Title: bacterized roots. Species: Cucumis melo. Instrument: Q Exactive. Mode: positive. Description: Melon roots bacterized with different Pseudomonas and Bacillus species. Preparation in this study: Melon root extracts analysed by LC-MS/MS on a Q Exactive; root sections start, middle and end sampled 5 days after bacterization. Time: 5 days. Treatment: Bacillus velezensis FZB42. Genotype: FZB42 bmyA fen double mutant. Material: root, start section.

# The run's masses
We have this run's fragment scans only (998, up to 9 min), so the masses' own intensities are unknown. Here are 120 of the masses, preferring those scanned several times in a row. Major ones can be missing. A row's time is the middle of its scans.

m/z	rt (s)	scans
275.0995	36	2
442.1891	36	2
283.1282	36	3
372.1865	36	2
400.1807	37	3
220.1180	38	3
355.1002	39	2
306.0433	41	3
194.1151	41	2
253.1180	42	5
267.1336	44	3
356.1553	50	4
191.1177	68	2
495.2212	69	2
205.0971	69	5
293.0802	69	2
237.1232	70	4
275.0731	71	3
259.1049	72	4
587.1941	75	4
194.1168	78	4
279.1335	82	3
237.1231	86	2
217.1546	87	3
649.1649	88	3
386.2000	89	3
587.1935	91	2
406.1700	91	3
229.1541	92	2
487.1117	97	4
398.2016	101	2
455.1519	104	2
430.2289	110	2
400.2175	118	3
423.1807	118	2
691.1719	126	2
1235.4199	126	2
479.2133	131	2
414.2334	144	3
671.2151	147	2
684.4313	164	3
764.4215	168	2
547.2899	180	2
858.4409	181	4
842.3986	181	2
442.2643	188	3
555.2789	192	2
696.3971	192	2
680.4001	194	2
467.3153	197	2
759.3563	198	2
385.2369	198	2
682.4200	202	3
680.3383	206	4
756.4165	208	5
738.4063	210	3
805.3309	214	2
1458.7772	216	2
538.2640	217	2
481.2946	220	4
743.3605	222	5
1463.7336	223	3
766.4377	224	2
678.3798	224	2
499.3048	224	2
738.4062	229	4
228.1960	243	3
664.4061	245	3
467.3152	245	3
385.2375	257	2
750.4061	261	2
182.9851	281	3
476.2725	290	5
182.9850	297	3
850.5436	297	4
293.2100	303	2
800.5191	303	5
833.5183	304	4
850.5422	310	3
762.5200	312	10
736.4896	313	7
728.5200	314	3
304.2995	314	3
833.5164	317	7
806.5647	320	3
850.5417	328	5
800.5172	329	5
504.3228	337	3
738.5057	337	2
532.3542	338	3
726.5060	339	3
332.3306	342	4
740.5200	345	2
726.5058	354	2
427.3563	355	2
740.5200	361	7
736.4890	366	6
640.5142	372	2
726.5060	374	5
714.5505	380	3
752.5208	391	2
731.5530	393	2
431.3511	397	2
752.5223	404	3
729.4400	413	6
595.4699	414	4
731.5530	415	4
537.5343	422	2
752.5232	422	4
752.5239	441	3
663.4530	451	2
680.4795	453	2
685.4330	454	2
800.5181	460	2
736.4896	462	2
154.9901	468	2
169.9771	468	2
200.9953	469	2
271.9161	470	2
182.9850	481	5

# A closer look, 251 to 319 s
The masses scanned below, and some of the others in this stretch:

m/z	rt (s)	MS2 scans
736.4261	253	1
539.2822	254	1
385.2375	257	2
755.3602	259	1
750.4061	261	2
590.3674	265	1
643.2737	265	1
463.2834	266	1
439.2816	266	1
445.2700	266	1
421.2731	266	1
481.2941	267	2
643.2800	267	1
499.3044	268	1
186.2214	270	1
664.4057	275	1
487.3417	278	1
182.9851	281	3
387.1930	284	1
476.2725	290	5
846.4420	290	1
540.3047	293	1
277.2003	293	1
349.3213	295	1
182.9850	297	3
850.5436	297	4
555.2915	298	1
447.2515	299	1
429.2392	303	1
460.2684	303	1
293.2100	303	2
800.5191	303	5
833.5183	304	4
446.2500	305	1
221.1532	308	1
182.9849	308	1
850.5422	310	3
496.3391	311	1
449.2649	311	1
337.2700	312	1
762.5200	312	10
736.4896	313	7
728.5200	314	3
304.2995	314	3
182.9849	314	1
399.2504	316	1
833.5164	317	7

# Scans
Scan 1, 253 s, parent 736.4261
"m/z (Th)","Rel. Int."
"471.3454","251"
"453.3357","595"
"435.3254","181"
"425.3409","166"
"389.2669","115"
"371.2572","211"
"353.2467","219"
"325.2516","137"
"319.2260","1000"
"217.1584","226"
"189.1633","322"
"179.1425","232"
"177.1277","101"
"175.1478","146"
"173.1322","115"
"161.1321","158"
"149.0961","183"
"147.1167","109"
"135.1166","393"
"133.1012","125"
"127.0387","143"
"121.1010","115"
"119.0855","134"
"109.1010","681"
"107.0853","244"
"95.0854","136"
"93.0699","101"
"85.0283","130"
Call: Ion C39H62NO12+, likely [M+NH4]+ of C39H58O12; structure open. Confidence 0.87.
Assigned peaks:
  85.0283 = C4H5O2+
  93.0699 = C7H9+
  95.0854 = C7H11+
  107.0853 = C8H11+
  109.1010 = C8H13+
  119.0855 = C9H11+
  121.1010 = C9H13+
  127.0387 = C6H7O3+
  133.1012 = C10H13+
  135.1166 = C10H15+
  147.1167 = C11H15+
  149.0961 = C10H13O+
  161.1321 = C12H17+
  173.1322 = C13H17+
  175.1478 = C13H19+
  177.1277 = C12H17O+
  179.1425 = C12H19O+
  189.1633 = C14H21+
  217.1584 = C15H21O+
  319.2260 = C20H31O3+
  325.2516 = C23H33O+
  353.2467 = C24H33O2+
  371.2572 = C24H35O3+
  389.2669 = C24H37O4+
  425.3409 = C29H45O2+
  435.3254 = C30H43O2+
  453.3357 = C30H45O3+
  471.3454 = C30H47O4+

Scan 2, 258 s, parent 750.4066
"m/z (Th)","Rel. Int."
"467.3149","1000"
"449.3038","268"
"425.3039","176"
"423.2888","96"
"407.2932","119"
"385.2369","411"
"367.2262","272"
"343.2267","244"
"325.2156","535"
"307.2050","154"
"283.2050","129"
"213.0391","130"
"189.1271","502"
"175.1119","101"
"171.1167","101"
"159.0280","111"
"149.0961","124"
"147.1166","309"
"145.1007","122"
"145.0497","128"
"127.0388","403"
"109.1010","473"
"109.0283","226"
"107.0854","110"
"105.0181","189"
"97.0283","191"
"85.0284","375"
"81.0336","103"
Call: Ion C39H60NO13+, likely [M+NH4]+ of C39H56O13; structure open. Confidence 0.81.
Structure candidates for C39H56O13 [M+NH4]+, most likely first:
  CC(C)=CC1CC(C)(O)C2C(CC3(C)C4CC=C5C(CC(OC6OC(COC(=O)CC(=O)O)C(O)C(O)C6O)C(=O)C5(C)C)C4(C)C(=O)CC23C)O1 (in silico) 17%
  other 83%
Assigned peaks:
  81.0336 = C5H5O+
  85.0284 = C4H5O2+
  97.0283 = C5H5O2+
  105.0181 = C3H5O4+
  107.0854 = C8H11+
  109.0283 = C6H5O2+
  109.1010 = C8H13+
  127.0388 = C6H7O3+
  145.0497 = C6H9O4+
  145.1007 = C11H13+
  147.1166 = C11H15+
  149.0961 = C10H13O+
  159.0280 = C6H7O5+
  171.1167 = C13H15+
  175.1119 = C12H15O+
  189.1271 = C13H17O+
  213.0391 = C9H9O6+
  283.2050 = C20H27O+
  307.2050 = C22H27O+
  325.2156 = C22H29O2+
  343.2267 = C22H31O3+
  367.2262 = C24H31O3+
  385.2369 = C24H33O4+
  407.2932 = C28H39O2+
  423.2888 = C28H39O3+
  425.3039 = C28H41O3+
  449.3038 = C30H41O3+
  467.3149 = C30H43O4+

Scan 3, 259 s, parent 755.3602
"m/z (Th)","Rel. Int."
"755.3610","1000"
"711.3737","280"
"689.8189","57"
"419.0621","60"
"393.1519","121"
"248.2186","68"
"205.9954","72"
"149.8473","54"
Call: Elutes with scan 2, and together they fit one molecule, C39H56O13, as [M+NH4]+ there and [M+Na]+ here. The ion is then C39H56NaO13+.
Assigned peaks:
  419.0621 = C19H15O11+
  711.3737 = C38H56NaO11+ loss of CO2
  755.3610 = C39H56NaO13+ (precursor)

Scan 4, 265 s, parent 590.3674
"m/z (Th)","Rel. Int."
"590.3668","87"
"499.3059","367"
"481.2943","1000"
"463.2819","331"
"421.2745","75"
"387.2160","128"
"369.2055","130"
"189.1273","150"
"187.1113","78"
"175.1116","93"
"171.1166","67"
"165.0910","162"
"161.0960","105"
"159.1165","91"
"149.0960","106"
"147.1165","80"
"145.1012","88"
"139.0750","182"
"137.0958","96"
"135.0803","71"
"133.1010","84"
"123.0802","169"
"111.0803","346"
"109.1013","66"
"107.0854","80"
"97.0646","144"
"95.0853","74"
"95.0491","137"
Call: [M+NH4]+ of C33H48O8; best candidate, uncertain: CCC(=O)OC(C)(C)C=CC(=O)C(C)(O)C1C(O)CC2(C)C3CC=C4C(CC(O)C(=O)C4(C)C)C3(C)C(=O)CC12C. Confidence 0.62. Likely class: Steroids and steroid derivatives.
Structure candidates for C33H48O8 [M+NH4]+, most likely first:
  CCC(=O)OC(C)(C)C=CC(=O)C(C)(O)C1C(O)CC2(C)C3CC=C4C(CC(O)C(=O)C4(C)C)C3(C)C(=O)CC12C 62%
  other 38%
Assigned peaks:
  95.0491 = C6H7O+
  95.0853 = C7H11+
  97.0646 = C6H9O+
  107.0854 = C8H11+
  109.1013 = C8H13+
  111.0803 = C7H11O+
  123.0802 = C8H11O+
  133.1010 = C10H13+
  135.0803 = C9H11O+
  137.0958 = C9H13O+
  139.0750 = C8H11O2+
  145.1012 = C11H13+
  147.1165 = C11H15+
  149.0960 = C10H13O+
  159.1165 = C12H15+
  161.0960 = C11H13O+
  165.0910 = C10H13O2+
  171.1166 = C13H15+
  175.1116 = C12H15O+
  187.1113 = C13H15O+
  189.1273 = C13H17O+
  369.2055 = C23H29O4+
  387.2160 = C23H31O5+
  463.2819 = C30H39O4+
  481.2943 = C30H41O5+
  499.3059 = C30H43O6+ loss of C3H9NO2
  590.3668 = C33H52NO8+ (precursor)

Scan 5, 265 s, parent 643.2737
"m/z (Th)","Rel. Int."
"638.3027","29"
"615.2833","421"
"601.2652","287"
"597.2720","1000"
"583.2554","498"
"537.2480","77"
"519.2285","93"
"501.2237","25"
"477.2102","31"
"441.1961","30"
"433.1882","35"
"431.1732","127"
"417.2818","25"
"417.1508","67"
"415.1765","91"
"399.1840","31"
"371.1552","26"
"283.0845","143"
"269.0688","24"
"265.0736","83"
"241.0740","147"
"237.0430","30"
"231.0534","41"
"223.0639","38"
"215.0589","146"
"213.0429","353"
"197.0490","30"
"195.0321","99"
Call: Neutral losses: C2H2O to 601.2652. Ranked ion formulas (unconfirmed): C29H48NaO12S+, score 0.16.

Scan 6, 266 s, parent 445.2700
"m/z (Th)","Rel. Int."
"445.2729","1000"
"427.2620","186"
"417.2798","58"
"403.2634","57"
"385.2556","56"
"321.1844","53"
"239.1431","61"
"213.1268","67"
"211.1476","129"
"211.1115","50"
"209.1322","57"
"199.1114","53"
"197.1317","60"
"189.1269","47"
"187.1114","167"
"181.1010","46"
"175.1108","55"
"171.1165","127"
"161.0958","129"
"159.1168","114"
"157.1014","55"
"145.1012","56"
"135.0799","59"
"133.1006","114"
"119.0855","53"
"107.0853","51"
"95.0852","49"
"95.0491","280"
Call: Ranked ion formulas (unconfirmed): C23H42O6P+, score 0.56. Top candidate: [M+H]+ of C23H41O6P. If C23H42O6P+: assigned product ions: 427.2620 C23H40O5P+, 239.1431 C17H19O+, 213.1268 C15H17O+, 211.1476 C16H19+, 211.1115 C15H15O+, 209.1322 C16H17+, 199.1114 C14H15O+, 197.1317 C15H17+, 189.1269 C13H17O+, 187.1114 C13H15O+, 181.1010 C14H13+, 175.1108 C12H15O+, 171.1165 C13H15+, 161.0958 C11H13O+, 159.1168 C12H15+, 157.1014 C12H13+, 145.1012 C11H13+, 135.0799 C9H11O+, 133.1006 C10H13+, 119.0855 C9H11+, 107.0853 C8H11+, 95.0852 C7H11+, 95.0491 C6H7O+.

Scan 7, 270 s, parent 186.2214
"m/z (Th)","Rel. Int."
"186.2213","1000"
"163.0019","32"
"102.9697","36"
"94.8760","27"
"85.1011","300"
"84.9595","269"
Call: The ion is C12H28N+.

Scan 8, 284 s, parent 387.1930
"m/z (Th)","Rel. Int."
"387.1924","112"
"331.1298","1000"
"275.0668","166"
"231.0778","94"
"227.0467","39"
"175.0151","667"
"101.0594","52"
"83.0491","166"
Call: Tentative composition C21H27N2O5+. Confidence 0.75.
Assigned peaks:
  83.0491 = C5H7O+
  101.0594 = C5H9O2+
  275.0668 = C13H11N2O5+
  331.1298 = C17H19N2O5+ loss of C4H8
  387.1924 = C21H27N2O5+ (precursor)

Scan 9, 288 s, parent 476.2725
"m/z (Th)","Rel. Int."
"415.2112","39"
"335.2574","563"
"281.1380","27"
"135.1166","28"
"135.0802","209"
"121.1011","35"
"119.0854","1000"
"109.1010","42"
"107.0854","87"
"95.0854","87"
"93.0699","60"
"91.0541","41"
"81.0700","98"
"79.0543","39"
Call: By mass alone: 135.0802 C9H11O+, 119.0854 C9H11+, 107.0854 C8H11+, 95.0854 C7H11+, 93.0699 C7H9+, 81.0700 C6H9+.

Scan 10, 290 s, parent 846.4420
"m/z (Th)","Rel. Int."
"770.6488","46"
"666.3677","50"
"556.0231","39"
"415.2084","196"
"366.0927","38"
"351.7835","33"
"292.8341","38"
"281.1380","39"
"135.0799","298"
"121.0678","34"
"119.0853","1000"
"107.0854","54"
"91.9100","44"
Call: By mass alone: 119.0853 C9H11+, 107.0854 C8H11+.

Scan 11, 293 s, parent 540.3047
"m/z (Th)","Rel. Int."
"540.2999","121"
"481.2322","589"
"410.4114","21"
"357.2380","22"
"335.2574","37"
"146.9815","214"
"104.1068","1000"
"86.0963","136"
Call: Ion C26H48NNaO7P+, likely [M+Na]+ of C26H48NO7P; structure open. Confidence 0.98. Likely class: Glycerophospholipids.
Assigned peaks:
  86.0963 = C5H12N+
  104.1068 = C5H14NO+
  146.9815 = C2H5NaO4P+
  481.2322 = C23H39NaO7P+ loss of C3H9N
  540.2999 = C26H48NNaO7P+ (precursor)

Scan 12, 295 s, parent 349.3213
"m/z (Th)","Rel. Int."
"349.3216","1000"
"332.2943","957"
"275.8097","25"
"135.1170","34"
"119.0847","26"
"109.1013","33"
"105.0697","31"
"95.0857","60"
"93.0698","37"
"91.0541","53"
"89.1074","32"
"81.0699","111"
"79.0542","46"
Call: A weak lead: FA 18:3 amide of putrescine, C22H40N2O, [M+H]+. Confidence 0.90.
Assigned peaks:
  79.0542 = C6H7+
  81.0699 = C6H9+
  91.0541 = C7H7+
  95.0857 = C7H11+
  332.2943 = C22H38NO+ loss of NH3
  349.3216 = C22H41N2O+ (precursor)

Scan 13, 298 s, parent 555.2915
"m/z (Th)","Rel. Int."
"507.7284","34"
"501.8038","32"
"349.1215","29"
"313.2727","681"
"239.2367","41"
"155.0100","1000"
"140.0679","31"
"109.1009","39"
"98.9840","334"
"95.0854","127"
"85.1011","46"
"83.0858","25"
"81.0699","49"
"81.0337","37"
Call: Probably LPI 16:0, C25H49O12P, as [M+H-H2O]+. Confidence 0.81.
Assigned peaks:
  81.0699 = C6H9+
  85.1011 = C6H13+
  95.0854 = C7H11+
  98.9840 = H4O4P+
  155.0100 = C3H8O5P+
  239.2367 = C16H31O+
  313.2727 = C19H37O3+

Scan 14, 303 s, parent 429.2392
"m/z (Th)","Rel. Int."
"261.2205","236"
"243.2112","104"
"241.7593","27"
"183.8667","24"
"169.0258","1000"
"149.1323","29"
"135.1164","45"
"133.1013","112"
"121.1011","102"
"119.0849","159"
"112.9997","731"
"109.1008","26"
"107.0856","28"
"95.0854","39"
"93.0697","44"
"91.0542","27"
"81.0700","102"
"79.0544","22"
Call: Tentative composition C22H38O6P+. Another ion of the same compound would help confirm this. Confidence 0.73.
Assigned peaks:
  81.0700 = C6H9+
  93.0697 = C7H9+
  112.9997 = CH6O4P+
  119.0849 = C9H11+
  121.1011 = C9H13+
  133.1013 = C10H13+
  135.1164 = C10H15+
  169.0258 = C4H10O5P+
  243.2112 = C18H27+
  261.2205 = C18H29O+

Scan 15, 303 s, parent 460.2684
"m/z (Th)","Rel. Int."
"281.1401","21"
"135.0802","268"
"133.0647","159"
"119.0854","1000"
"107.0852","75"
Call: Ion C26H38NO6+, likely [M+NH4]+ of C26H34O6; structure open. A better scan would help confirm this. Confidence 0.74.
Assigned peaks:
  107.0852 = C8H11+
  119.0854 = C9H11+
  133.0647 = C9H9O+
  135.0802 = C9H11O+

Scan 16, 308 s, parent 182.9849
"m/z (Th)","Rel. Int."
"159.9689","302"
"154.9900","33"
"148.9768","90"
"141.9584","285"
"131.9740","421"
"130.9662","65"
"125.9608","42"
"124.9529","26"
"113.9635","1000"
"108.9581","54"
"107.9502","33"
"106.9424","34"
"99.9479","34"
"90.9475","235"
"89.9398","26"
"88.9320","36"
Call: Probably not a sample metabolite as such: iron adduct ion, FeC5H7N2O2+. Confidence 0.91.

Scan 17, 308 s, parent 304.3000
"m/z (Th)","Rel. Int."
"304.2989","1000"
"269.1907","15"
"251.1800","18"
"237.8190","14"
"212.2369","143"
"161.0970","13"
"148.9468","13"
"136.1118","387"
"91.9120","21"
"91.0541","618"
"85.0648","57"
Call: Ion C21H38N+, likely [M]+ of C21H38N; structure open. Confidence 0.89. Likely class: Benzene and substituted derivatives.
Assigned peaks:
  91.0541 = C7H7+
  136.1118 = C9H14N+
  212.2369 = C14H30N+ loss of C7H8
  304.2989 = C21H38N+ (precursor)

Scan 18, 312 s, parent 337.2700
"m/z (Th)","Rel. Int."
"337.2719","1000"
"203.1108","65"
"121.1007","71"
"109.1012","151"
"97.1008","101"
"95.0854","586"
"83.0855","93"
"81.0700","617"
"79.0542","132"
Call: By mass alone: 121.1007 C9H13+, 109.1012 C8H13+, 97.1008 C7H13+, 95.0854 C7H11+, 83.0855 C6H11+, 81.0700 C6H9+, 79.0542 C6H7+. Ranked ion formulas (unconfirmed): C16H37N2O5+, score 0.15.

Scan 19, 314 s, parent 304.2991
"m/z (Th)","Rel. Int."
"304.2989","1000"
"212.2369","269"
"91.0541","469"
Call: [M]+ of C21H38N: Benzododecinium, CCCCCCCCCCCC[N+](C)(C)Cc1ccccc1, or an isomer much like it. Confidence 0.97. Likely class: Benzene and substituted derivatives.
Assigned peaks:
  91.0541 = C7H7+
  212.2369 = C14H30N+ loss of C7H8
  304.2989 = C21H38N+ (precursor)

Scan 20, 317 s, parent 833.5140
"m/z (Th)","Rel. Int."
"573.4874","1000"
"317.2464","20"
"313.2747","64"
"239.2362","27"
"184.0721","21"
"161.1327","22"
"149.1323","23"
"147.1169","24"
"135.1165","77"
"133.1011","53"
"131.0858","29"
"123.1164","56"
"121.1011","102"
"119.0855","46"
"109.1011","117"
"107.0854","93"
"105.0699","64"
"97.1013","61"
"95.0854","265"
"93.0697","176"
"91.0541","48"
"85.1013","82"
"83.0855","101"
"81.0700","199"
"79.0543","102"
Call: A weak lead: PI 34:3, C43H77O13P, [M+H]+. Confidence 0.53.
Assigned peaks:
  79.0543 = C6H7+
  81.0700 = C6H9+
  83.0855 = C6H11+
  85.1013 = C6H13+
  91.0541 = C7H7+
  93.0697 = C7H9+
  95.0854 = C7H11+
  97.1013 = C7H13+
  105.0699 = C8H9+
  107.0854 = C8H11+
  109.1011 = C8H13+
  119.0855 = C9H11+
  121.1011 = C9H13+
  123.1164 = C9H15+
  133.1011 = C10H13+
  135.1165 = C10H15+
  313.2747 = C19H37O3+
  573.4874 = C37H65O4+

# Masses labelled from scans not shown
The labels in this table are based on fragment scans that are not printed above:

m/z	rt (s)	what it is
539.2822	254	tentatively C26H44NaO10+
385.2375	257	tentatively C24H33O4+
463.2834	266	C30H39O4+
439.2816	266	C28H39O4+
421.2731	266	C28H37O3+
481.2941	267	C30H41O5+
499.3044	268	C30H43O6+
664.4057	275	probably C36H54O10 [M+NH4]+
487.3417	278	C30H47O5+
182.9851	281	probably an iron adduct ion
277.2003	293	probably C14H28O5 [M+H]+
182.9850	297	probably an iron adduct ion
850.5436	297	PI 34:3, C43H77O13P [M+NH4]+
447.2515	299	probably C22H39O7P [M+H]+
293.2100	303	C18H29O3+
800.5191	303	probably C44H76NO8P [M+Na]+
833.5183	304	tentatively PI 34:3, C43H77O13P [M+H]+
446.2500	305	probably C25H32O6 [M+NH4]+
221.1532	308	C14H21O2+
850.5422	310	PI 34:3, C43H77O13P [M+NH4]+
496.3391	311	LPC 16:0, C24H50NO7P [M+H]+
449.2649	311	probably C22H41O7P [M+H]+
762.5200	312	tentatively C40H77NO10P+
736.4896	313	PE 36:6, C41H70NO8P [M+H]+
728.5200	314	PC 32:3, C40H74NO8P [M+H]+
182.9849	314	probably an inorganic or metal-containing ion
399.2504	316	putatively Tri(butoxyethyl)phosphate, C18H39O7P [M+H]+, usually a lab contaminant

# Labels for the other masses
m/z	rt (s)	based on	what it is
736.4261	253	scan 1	probably C39H58O12 [M+NH4]+
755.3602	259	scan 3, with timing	probably [M+Na]+ of the molecule that gives 750.4061 (C39H56O13)
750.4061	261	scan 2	probably C39H56O13 [M+NH4]+
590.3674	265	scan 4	tentatively CCC(=O)OC(C)(C)C=CC(=O)C(C)(O)C1C(O)CC2(C)C3CC=C4C(CC(O)C(=O)C4(C)C)C3(C)C(=O)CC12C, C33H48O8 [M+NH4]+
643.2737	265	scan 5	unlabelled
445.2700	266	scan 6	unlabelled
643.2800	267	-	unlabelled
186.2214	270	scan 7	probably C12H28N+
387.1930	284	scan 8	tentatively C21H27N2O5+
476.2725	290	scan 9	unlabelled
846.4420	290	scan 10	unlabelled
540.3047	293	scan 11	probably C26H48NO7P [M+Na]+
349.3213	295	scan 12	tentatively FA 18:3 amide of putrescine, C22H40N2O [M+H]+
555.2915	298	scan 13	likely LPI 16:0, C25H49O12P [M+H-H2O]+
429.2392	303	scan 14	tentatively C22H38O6P+
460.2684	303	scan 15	probably C26H34O6 [M+NH4]+
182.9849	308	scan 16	probably an iron adduct ion
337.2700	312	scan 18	unlabelled
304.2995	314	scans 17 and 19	Benzododecinium or an isomer, C21H38N [M]+, usually a lab contaminant
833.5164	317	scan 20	tentatively PI 34:3, C43H77O13P [M+H]+

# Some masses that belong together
- At 261 s, 2 masses probably come from one molecule, C39H56O13: 750.4061 [M+NH4]+ and 755.3602 [M+Na]+.